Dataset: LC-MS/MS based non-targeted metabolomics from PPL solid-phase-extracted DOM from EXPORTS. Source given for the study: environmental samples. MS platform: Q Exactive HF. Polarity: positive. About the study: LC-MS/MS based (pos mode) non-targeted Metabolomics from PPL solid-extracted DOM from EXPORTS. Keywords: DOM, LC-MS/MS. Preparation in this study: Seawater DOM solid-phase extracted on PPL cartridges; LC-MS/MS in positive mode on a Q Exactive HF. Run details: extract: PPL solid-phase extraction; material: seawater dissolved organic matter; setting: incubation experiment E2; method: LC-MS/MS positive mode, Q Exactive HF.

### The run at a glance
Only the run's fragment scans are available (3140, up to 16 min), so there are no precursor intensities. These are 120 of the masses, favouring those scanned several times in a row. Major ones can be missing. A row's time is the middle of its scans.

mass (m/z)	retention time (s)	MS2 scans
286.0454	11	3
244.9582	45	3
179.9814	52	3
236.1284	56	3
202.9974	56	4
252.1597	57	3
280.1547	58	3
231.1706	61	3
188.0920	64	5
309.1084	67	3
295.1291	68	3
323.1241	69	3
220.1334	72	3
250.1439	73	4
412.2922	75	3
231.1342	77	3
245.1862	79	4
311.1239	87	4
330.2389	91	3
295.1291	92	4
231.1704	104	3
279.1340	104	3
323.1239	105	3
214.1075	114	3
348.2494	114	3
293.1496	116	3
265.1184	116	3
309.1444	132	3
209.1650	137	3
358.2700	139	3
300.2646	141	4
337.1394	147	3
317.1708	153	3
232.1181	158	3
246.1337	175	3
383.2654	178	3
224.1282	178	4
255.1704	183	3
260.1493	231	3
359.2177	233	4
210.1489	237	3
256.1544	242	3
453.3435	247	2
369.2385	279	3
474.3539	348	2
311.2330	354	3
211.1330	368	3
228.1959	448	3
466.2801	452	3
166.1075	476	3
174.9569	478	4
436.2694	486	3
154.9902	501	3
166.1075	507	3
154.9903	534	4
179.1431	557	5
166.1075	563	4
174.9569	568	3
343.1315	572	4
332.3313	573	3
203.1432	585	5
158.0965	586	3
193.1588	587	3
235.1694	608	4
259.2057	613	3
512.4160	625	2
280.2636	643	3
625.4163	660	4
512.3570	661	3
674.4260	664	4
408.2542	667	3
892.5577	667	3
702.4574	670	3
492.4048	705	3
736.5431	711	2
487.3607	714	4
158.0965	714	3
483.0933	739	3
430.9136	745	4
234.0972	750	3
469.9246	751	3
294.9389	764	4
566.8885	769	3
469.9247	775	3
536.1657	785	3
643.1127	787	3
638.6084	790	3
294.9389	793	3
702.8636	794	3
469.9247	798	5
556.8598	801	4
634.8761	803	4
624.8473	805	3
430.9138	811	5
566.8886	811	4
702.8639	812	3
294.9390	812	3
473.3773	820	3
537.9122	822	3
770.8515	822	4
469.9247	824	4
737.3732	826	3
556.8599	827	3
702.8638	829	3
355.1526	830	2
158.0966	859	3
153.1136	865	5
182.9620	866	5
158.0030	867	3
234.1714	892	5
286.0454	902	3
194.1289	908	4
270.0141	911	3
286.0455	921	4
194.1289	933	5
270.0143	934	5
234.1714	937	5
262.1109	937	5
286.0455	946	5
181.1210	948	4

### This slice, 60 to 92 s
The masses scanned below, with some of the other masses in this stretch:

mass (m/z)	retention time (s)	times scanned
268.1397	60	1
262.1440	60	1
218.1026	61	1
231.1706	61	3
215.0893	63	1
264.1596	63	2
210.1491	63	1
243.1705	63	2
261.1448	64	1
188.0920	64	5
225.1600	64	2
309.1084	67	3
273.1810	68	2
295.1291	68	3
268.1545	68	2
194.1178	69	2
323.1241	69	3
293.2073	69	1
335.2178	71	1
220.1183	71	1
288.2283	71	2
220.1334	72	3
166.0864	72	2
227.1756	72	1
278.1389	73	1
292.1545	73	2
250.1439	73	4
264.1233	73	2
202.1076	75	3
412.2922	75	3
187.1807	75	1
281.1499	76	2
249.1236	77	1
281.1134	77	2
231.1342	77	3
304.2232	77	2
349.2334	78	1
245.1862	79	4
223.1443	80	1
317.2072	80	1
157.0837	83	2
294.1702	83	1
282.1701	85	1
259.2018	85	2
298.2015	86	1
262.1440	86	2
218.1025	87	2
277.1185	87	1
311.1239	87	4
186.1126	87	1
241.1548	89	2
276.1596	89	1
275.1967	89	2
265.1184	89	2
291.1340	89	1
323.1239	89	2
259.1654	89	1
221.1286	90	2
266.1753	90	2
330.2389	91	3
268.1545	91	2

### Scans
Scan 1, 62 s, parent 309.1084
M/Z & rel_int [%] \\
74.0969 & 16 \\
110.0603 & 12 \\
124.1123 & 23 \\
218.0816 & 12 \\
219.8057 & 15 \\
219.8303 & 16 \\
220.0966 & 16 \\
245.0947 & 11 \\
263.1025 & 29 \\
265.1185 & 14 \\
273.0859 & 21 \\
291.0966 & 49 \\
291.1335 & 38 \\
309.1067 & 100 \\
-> Mass differences fit CO2 to 265.1185. By mass alone: 124.1123 C8H14N+, 110.0603 C6H8NO+, 74.0969 C4H12N+. Formula: undetermined. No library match.

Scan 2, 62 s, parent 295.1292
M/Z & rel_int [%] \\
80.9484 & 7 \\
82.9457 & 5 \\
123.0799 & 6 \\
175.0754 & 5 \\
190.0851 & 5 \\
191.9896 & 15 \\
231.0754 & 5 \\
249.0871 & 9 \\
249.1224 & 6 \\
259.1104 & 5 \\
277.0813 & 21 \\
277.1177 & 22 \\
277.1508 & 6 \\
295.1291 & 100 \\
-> Composition C14H19N2O5+; not identified further. A better scan would help confirm this.

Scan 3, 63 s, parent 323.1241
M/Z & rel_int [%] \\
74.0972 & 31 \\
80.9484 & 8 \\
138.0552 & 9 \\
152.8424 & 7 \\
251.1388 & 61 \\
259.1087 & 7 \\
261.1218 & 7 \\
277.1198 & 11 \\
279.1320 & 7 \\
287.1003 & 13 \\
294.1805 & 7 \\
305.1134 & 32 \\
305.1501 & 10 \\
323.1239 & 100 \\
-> Composition C15H19N2O6+; not identified further. A better scan would help confirm this.

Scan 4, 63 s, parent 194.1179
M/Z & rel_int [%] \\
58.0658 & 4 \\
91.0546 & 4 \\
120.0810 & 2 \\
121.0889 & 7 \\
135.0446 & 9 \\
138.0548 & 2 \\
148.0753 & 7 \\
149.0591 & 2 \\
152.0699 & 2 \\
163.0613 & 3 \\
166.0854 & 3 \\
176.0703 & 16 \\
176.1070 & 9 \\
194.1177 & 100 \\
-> Composition C11H16NO2+; not identified further. Estimated probability 0.99.
Peaks:
- 194.1177 = precursor
- 176.1070 = C11H14NO+ (loss of H2O)
- 148.0753 = C9H10NO+ (loss of C2H6O)
- 138.0548 = C7H8NO2+ (loss of C4H8)
- 135.0446 = C8H7O2+ (loss of C3H9N)
- 121.0889 = C8H11N+•
- 120.0810 = C8H10N+ (loss of C3H6O2)
- 91.0546 = C7H7+
- 58.0658 = C3H8N+

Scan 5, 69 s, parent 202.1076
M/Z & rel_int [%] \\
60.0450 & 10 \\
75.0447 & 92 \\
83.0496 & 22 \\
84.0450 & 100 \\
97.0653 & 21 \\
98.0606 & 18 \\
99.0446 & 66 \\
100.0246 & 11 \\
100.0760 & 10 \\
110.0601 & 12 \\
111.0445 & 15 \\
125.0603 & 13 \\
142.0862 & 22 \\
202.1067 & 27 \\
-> Composition C9H16NO4+; not identified further. Estimated probability 1.00.
Peaks:
- 202.1067 = precursor
- 142.0862 = C7H12NO2+ (loss of C2H4O2)
- 125.0603 = C7H9O2+ (loss of C2H7NO2)
- 111.0445 = C6H7O2+ (loss of C3H9NO2)
- 110.0601 = C6H8NO+ (loss of C3H8O3)
- 100.0760 = C5H10NO+
- 99.0446 = C5H7O2+
- 98.0606 = C5H8NO+
- 97.0653 = C6H9O+
- 84.0450 = C4H6NO+
- 83.0496 = C5H7O+
- 75.0447 = C3H7O2+
- 60.0450 = C2H6NO+

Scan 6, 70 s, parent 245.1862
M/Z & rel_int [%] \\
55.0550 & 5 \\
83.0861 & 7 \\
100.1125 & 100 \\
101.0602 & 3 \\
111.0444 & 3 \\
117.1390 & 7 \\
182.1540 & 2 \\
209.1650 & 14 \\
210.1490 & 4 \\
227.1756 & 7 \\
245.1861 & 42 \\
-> C12H25N2O3+; most likely C12H24N2O3 as [M+H]+. No structure assigned. Estimated probability 0.99.
Peaks:
- 245.1861 = precursor
- 227.1756 = C12H23N2O2+ (loss of H2O)
- 209.1650 = C12H21N2O+ (loss of 2 H2O)
- 117.1390 = C6H17N2+
- 100.1125 = C6H14N+
- 83.0861 = C6H11+
- 55.0550 = C4H7+
Candidates for C12H24N2O3 [M+H]+, with the chance of each:
- 6-(6-aminohexylamino)-6-oxohexanoic acid, NCCCCCCNC(=O)CCCCC(=O)O (in silico), p=0.22
- other, p=0.78

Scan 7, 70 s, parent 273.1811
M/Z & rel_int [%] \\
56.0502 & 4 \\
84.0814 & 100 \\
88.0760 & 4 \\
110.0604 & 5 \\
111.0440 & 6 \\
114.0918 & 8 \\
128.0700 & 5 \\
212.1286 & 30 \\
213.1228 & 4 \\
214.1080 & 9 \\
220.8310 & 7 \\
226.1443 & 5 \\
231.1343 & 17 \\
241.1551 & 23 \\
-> C13H25N2O4+; most likely C13H24N2O4 as [M+H]+. No structure assigned. Estimated probability 0.83.
Peaks:
- 241.1551 = C12H21N2O3+ (loss of CH4O)
- 231.1343 = C10H19N2O4+ (loss of C3H6)
- 226.1443 = C12H20NO3+ (loss of CH5NO)
- 214.1080 = C10H16NO4+ (loss of C3H9N)
- 212.1286 = C11H18NO3+ (loss of C2H7NO)
- 114.0918 = C6H12NO+
- 111.0440 = C6H7O2+
- 110.0604 = C6H8NO+
- 84.0814 = C5H10N+

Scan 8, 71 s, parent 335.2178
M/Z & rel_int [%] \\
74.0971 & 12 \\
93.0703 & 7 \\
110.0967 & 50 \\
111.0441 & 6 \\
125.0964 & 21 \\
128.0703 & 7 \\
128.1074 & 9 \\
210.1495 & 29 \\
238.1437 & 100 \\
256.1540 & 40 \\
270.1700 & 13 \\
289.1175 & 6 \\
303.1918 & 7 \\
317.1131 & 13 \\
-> By mass alone: 128.1074 C7H14NO+, 125.0964 C8H13O+, 111.0441 C6H7O2+, 110.0967 C7H12N+, 93.0703 C7H9+, 74.0971 C4H12N+. Formula: undetermined. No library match.

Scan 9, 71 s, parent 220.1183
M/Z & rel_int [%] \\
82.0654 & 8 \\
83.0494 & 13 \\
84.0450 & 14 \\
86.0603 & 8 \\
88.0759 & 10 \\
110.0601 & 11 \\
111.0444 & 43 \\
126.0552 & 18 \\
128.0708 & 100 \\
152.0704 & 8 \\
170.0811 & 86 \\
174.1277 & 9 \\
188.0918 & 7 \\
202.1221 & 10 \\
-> C9H18NO5+; most likely C9H17NO5 as [M+H]+. No structure assigned. Estimated probability 0.96.
Peaks:
- 188.0918 = C8H14NO4+ (loss of CH4O)
- 170.0811 = C8H12NO3+
- 152.0704 = C8H10NO2+
- 128.0708 = C6H10NO2+ (loss of C3H8O3)
- 126.0552 = C6H8NO2+
- 111.0444 = C6H7O2+
- 110.0601 = C6H8NO+
- 88.0759 = C4H10NO+
- 86.0603 = C4H8NO+
- 84.0450 = C4H6NO+
- 83.0494 = C5H7O+
- 82.0654 = C5H8N+

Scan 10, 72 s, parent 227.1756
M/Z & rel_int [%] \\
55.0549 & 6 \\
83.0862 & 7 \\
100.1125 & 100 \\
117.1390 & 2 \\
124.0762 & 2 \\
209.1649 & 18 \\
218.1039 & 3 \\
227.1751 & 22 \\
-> Composition C12H23N2O2+; not identified further. Estimated probability 1.00.
Peaks:
- 227.1751 = precursor
- 209.1649 = C12H21N2O+ (loss of H2O)
- 100.1125 = C6H14N+
- 83.0862 = C6H11+
- 55.0549 = C4H7+

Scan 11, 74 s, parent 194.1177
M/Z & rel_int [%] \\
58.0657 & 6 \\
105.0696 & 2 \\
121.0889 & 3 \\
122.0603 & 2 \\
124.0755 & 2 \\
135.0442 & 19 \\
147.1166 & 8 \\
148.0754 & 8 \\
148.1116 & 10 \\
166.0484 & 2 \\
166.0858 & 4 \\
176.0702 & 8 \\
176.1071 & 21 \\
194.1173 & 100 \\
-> Composition C11H16NO2+; not identified further. Estimated probability 1.00.
Peaks:
- 194.1173 = precursor
- 176.1071 = C11H14NO+ (loss of H2O)
- 148.1116 = C10H14N+ (loss of CH2O2)
- 148.0754 = C9H10NO+ (loss of C2H6O)
- 135.0442 = C8H7O2+ (loss of C3H9N)
- 124.0755 = C7H10NO+ (loss of C4H6O)
- 122.0603 = C7H8NO+ (loss of C4H8O)
- 121.0889 = C8H11N+•
- 105.0696 = C8H9+ (loss of C3H7NO2)
- 58.0657 = C3H8N+

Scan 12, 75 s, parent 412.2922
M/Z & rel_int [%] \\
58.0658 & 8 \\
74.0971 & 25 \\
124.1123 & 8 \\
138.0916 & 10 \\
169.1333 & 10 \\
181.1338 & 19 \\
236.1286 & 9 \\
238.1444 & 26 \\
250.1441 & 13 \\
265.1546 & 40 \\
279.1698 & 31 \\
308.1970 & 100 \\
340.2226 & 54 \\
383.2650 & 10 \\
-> By mass alone: 138.0916 C8H12NO+, 124.1123 C8H14N+, 74.0971 C4H12N+. Formula: undetermined. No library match.

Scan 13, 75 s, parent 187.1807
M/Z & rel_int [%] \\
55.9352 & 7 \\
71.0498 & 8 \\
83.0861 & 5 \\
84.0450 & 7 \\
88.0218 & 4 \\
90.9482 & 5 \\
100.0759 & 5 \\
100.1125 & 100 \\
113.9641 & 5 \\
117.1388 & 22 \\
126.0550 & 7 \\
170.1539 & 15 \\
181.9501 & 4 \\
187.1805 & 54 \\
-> C10H23N2O+; most likely C10H22N2O as [M+H]+. No structure assigned. Estimated probability 0.95.
Peaks:
- 187.1805 = precursor
- 170.1539 = C10H20NO+ (loss of NH3)
- 117.1388 = C6H17N2+ (loss of C4H6O)
- 100.1125 = C6H14N+ (loss of C4H9NO)
- 100.0759 = C5H10NO+ (loss of C5H13N)
- 84.0450 = C4H6NO+
- 83.0861 = C6H11+
- 71.0498 = C4H7O+
Candidates for C10H22N2O [M+H]+, with the chance of each:
- N-(6-aminohexyl)butanamide, CCCC(=O)NCCCCCCN (in silico), p=0.17
- other, p=0.83

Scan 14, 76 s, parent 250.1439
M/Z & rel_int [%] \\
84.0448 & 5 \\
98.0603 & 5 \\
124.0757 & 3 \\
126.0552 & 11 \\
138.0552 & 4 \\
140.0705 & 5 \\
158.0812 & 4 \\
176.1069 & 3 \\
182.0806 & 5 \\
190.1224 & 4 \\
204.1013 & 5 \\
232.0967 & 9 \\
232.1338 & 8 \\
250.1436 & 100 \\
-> Composition C14H20NO3+; not identified further. Estimated probability 0.97.
Peaks:
- 250.1436 = precursor
- 232.1338 = C14H18NO2+ (loss of H2O)
- 190.1224 = C12H16NO+ (loss of C2H4O2)
- 176.1069 = C11H14NO+ (loss of C3H6O2)
- 158.0812 = C7H12NO3+ (loss of C7H8)
- 140.0705 = C7H10NO2+
- 138.0552 = C7H8NO2+
- 126.0552 = C6H8NO2+
- 124.0757 = C7H10NO+
- 98.0603 = C5H8NO+
- 84.0448 = C4H6NO+

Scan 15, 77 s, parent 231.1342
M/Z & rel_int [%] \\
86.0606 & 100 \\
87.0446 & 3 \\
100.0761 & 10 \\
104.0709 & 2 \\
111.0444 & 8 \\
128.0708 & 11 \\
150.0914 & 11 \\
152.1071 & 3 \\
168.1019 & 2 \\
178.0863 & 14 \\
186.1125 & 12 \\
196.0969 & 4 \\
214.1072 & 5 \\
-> Composition C10H19N2O4+; not identified further. Estimated probability 1.00. Likely class: Carboxylic acids and derivatives.
Peaks:
- 214.1072 = C10H16NO4+ (loss of NH3)
- 186.1125 = C9H16NO3+ (loss of CH3NO)
- 178.0863 = C10H12NO2+ (loss of 2 H2O + NH3)
- 150.0914 = C9H12NO+
- 128.0708 = C6H10NO2+
- 111.0444 = C6H7O2+
- 100.0761 = C5H10NO+
- 86.0606 = C4H8NO+

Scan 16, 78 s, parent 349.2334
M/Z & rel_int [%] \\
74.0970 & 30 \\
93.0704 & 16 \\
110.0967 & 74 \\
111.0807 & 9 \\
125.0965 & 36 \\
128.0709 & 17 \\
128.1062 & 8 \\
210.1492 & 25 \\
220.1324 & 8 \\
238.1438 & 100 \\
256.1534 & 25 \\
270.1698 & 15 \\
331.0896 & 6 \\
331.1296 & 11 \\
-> By mass alone: 128.0709 C6H10NO2+, 125.0965 C8H13O+, 111.0807 C7H11O+, 110.0967 C7H12N+, 93.0704 C7H9+, 74.0970 C4H12N+. Formula: undetermined. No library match.

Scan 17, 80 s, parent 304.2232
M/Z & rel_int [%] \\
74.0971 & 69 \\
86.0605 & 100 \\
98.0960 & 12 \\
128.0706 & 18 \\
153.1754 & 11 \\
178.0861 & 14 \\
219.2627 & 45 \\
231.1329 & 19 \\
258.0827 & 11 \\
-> By mass alone: 128.0706 C6H10NO2+, 86.0605 C4H8NO+, 74.0971 C4H12N+. Formula: undetermined. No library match.

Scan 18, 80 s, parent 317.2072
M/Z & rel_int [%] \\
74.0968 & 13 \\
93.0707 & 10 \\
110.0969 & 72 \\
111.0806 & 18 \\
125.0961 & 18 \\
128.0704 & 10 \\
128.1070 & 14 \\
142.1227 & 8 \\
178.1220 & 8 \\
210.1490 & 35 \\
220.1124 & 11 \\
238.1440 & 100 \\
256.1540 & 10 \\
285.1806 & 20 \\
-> Formula candidates: C15H29N2O5+ 0.53. Top candidate: [M+H]+ of C15H28N2O5. If C15H29N2O5+: assigned product ions: 238.1440 C13H20NO3+, 210.1490 C12H20NO2+, 142.1227 C8H16NO+, 128.1070 C7H14NO+, 128.0704 C6H10NO2+, 125.0961 C8H13O+, 111.0806 C7H11O+, 110.0969 C7H12N+, 93.0707 C7H9+, 74.0968 C4H12N+. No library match.

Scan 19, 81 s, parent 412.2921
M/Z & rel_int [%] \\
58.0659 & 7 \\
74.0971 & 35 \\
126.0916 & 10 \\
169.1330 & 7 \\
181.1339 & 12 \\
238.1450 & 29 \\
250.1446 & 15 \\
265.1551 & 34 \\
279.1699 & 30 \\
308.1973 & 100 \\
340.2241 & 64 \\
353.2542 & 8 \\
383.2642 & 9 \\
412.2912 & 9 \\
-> By mass alone: 126.0916 C7H12NO+, 74.0971 C4H12N+. Formula: undetermined. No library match.

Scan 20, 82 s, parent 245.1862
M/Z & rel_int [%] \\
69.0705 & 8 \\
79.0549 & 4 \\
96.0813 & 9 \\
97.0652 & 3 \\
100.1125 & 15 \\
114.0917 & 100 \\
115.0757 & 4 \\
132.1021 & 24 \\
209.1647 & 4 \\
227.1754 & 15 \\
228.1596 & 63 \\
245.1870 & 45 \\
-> Likely N-(6-aminohexanoyl)-6-aminohexanoic acid, NCCCCCC(=O)NCCCCCC(=O)O (C12H24N2O3, [M+H]+). Estimated probability 0.74.
Peaks:
- 245.1870 = precursor
- 228.1596 = C12H22NO3+ (loss of NH3)
- 227.1754 = C12H23N2O2+ (loss of H2O)
- 132.1021 = C6H14NO2+ (piece *NCCCCCC(=O)O)
- 115.0757 = C6H11O2+ (piece *CCCCCC(=O)O)
- 114.0917 = C6H12NO+ (piece *C(=O)CCCCCN)
- 100.1125 = C6H14N+
- 96.0813 = C6H10N+
- 79.0549 = C6H7+
- 69.0705 = C5H9+
Candidates for C12H24N2O3 [M+H]+, with the chance of each:
- N-(6-aminohexanoyl)-6-aminohexanoic acid, NCCCCCC(=O)NCCCCCC(=O)O, p=0.74
- other, p=0.26

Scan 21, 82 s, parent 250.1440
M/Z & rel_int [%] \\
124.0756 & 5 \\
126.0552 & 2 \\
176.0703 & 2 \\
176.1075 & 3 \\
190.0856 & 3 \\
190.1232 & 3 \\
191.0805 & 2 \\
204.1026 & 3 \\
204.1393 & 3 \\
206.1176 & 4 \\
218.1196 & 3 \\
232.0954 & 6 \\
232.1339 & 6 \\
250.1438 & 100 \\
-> Composition C14H20NO3+; not identified further. Estimated probability 0.98.
Peaks:
- 250.1438 = precursor
- 232.1339 = C14H18NO2+ (loss of H2O)
- 206.1176 = C12H16NO2+ (loss of C2H4O)
- 204.1393 = C13H18NO+ (loss of CH2O2)
- 204.1026 = C12H14NO2+ (loss of C2H6O)
- 190.1232 = C12H16NO+ (loss of C2H4O2)
- 176.1075 = C11H14NO+ (loss of C3H6O2)
- 176.0703 = C10H10NO2+ (loss of C4H10O)
- 126.0552 = C6H8NO2+
- 124.0756 = C7H10NO+

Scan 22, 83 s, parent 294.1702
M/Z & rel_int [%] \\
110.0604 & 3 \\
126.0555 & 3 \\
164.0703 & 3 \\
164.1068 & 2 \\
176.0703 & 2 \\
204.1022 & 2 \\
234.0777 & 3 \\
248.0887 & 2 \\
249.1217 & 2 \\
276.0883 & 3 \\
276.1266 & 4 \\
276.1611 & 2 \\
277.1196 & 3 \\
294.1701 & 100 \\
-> Composition C16H24NO4+; not identified further. A better scan would help confirm this. Estimated probability 0.92.
Peaks:
- 294.1701 = precursor
- 276.1611 = C16H22NO3+ (loss of H2O)
- 204.1022 = C12H14NO2+ (loss of C4H10O2)
- 176.0703 = C10H10NO2+
- 164.1068 = C10H14NO+
- 164.0703 = C9H10NO2+
- 126.0555 = C6H8NO2+
- 110.0604 = C6H8NO+

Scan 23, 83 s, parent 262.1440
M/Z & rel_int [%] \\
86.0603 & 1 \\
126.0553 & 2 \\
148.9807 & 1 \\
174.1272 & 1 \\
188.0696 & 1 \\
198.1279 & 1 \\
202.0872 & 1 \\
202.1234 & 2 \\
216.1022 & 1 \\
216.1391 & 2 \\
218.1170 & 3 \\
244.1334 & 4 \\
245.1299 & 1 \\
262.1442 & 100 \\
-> C15H20NO3+; most likely C15H19NO3 as [M+H]+. No structure assigned. Estimated probability 0.71.
Peaks:
- 262.1442 = precursor
- 244.1334 = C15H18NO2+ (loss of H2O)
- 216.1391 = C14H18NO+ (loss of CH2O2)
- 216.1022 = C13H14NO2+ (loss of C2H6O)
- 202.1234 = C13H16NO+ (loss of C2H4O2)
- 202.0872 = C12H12NO2+ (loss of C3H8O)
- 198.1279 = C14H16N+ (loss of CH2O2 + H2O)
- 126.0553 = C6H8NO2+
- 86.0603 = C4H8NO+
Candidates for C15H19NO3 [M+H]+, with the chance of each:
- Ximoprofen, CC(C(=O)O)c1ccc(C2CCCC(=NO)C2)cc1, p=0.17
- other, p=0.83

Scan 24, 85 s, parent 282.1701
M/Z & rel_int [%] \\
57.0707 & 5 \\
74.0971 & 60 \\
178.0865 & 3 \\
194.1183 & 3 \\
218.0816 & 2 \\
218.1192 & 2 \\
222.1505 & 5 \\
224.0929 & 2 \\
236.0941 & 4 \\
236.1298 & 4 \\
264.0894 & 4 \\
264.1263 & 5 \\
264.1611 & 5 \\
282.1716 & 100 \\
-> C15H24NO4+; most likely C15H23NO4 as [M+H]+. No structure assigned. Estimated probability 0.78.
Peaks:
- 282.1716 = precursor
- 264.1611 = C15H22NO3+ (loss of H2O)
- 236.1298 = C13H18NO3+ (loss of C2H6O)
- 222.1505 = C13H20NO2+ (loss of C2H4O2)
- 194.1183 = C11H16NO2+ (loss of C4H8O2)
- 178.0865 = C10H12NO2+
- 74.0971 = C4H12N+
- 57.0707 = C4H9+

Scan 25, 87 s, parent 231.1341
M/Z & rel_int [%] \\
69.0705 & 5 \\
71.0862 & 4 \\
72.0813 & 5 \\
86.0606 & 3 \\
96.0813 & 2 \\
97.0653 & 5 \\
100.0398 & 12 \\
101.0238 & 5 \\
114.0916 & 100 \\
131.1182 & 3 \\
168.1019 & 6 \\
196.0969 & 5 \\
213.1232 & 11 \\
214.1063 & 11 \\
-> Composition C10H19N2O4+; not identified further. Estimated probability 1.00.
Peaks:
- 213.1232 = C10H17N2O3+ (loss of H2O)
- 196.0969 = C10H14NO3+ (loss of H2O + NH3)
- 168.1019 = C9H14NO2+ (loss of CH5NO2)
- 114.0916 = C6H12NO+
- 101.0238 = C4H5O3+
- 100.0398 = C4H6NO2+
- 97.0653 = C6H9O+
- 72.0813 = C4H10N+
- 71.0862 = C5H11+
- 69.0705 = C5H9+

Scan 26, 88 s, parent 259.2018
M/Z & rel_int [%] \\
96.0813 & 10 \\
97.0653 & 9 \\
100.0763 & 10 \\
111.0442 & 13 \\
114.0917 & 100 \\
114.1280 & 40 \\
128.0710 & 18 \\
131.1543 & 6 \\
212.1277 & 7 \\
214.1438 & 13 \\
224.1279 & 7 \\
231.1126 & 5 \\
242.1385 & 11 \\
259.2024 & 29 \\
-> C13H27N2O3+; most likely C13H26N2O3 as [M+H]+. No structure assigned. Estimated probability 0.82.
Peaks:
- 259.2024 = precursor
- 214.1438 = C11H20NO3+ (loss of C2H7N)
- 131.1543 = C7H19N2+
- 128.0710 = C6H10NO2+
- 114.1280 = C7H16N+
- 114.0917 = C6H12NO+
- 111.0442 = C6H7O2+
- 100.0763 = C5H10NO+
- 97.0653 = C6H9O+
- 96.0813 = C6H10N+

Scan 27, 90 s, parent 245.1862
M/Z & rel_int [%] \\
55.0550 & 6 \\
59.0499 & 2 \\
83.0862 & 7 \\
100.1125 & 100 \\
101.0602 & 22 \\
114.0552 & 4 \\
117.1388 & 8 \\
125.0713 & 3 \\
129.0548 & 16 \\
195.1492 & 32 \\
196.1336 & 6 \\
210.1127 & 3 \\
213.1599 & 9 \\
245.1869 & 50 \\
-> C12H25N2O3+; most likely C12H24N2O3 as [M+H]+. No structure assigned. Estimated probability 0.98.
Peaks:
- 245.1869 = precursor
- 213.1599 = C11H21N2O2+ (loss of CH4O)
- 196.1336 = C11H18NO2+
- 195.1492 = C11H19N2O+
- 129.0548 = C6H9O3+
- 117.1388 = C6H17N2+
- 114.0552 = C5H8NO2+
- 101.0602 = C5H9O2+
- 100.1125 = C6H14N+
- 83.0862 = C6H11+
- 55.0550 = C4H7+
Candidates for C12H24N2O3 [M+H]+, with the chance of each:
- 6-(6-aminohexylamino)-6-oxohexanoic acid, NCCCCCCNC(=O)CCCCC(=O)O (in silico), p=0.13
- COC(=O)CCCC(=O)NCCCCCCN (in silico), p=0.04
- other, p=0.83

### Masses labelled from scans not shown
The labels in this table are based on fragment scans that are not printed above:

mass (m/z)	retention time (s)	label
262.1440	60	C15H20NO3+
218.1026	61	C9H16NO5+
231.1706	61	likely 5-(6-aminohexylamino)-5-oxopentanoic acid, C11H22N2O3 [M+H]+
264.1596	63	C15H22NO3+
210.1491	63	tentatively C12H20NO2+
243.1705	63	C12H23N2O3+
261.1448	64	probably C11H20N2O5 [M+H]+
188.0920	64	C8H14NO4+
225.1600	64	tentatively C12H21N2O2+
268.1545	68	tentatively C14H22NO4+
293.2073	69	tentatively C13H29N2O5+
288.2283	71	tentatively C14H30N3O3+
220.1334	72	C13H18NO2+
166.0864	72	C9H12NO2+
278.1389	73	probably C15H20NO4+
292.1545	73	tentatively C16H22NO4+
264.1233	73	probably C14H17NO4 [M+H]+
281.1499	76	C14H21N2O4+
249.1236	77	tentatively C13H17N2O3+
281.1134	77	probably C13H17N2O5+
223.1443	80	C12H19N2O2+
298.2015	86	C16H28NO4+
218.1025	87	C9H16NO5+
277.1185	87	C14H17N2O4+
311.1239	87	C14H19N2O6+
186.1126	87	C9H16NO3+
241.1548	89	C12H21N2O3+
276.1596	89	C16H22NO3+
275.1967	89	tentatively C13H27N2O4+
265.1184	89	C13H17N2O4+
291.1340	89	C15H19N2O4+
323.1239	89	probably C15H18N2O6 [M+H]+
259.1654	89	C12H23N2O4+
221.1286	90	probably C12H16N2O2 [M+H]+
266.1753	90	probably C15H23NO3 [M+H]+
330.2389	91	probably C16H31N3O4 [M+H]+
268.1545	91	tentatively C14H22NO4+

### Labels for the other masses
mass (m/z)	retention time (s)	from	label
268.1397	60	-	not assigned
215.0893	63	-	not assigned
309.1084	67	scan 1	not assigned
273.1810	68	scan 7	probably C13H24N2O4 [M+H]+
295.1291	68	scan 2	probably C14H19N2O5+
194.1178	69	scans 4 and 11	C11H16NO2+
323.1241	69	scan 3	probably C15H19N2O6+
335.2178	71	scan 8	not assigned
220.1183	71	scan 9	probably C9H17NO5 [M+H]+
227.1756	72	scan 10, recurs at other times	C12H23N2O2+ (perhaps background, or a peak's tail)
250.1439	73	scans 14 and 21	C14H20NO3+
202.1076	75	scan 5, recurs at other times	C9H16NO4+ (perhaps background, or a peak's tail)
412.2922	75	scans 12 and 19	not assigned
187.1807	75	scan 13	probably C10H22N2O [M+H]+
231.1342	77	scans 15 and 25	C10H19N2O4+
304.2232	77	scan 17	not assigned
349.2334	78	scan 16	not assigned
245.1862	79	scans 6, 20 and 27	likely N-(6-aminohexanoyl)-6-aminohexanoic acid, C12H24N2O3 [M+H]+, usually a lab contaminant
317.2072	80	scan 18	not assigned
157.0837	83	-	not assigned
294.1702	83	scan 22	probably C16H24NO4+
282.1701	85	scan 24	probably C15H23NO4 [M+H]+
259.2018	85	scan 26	probably C13H26N2O3 [M+H]+
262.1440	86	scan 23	probably C15H19NO3 [M+H]+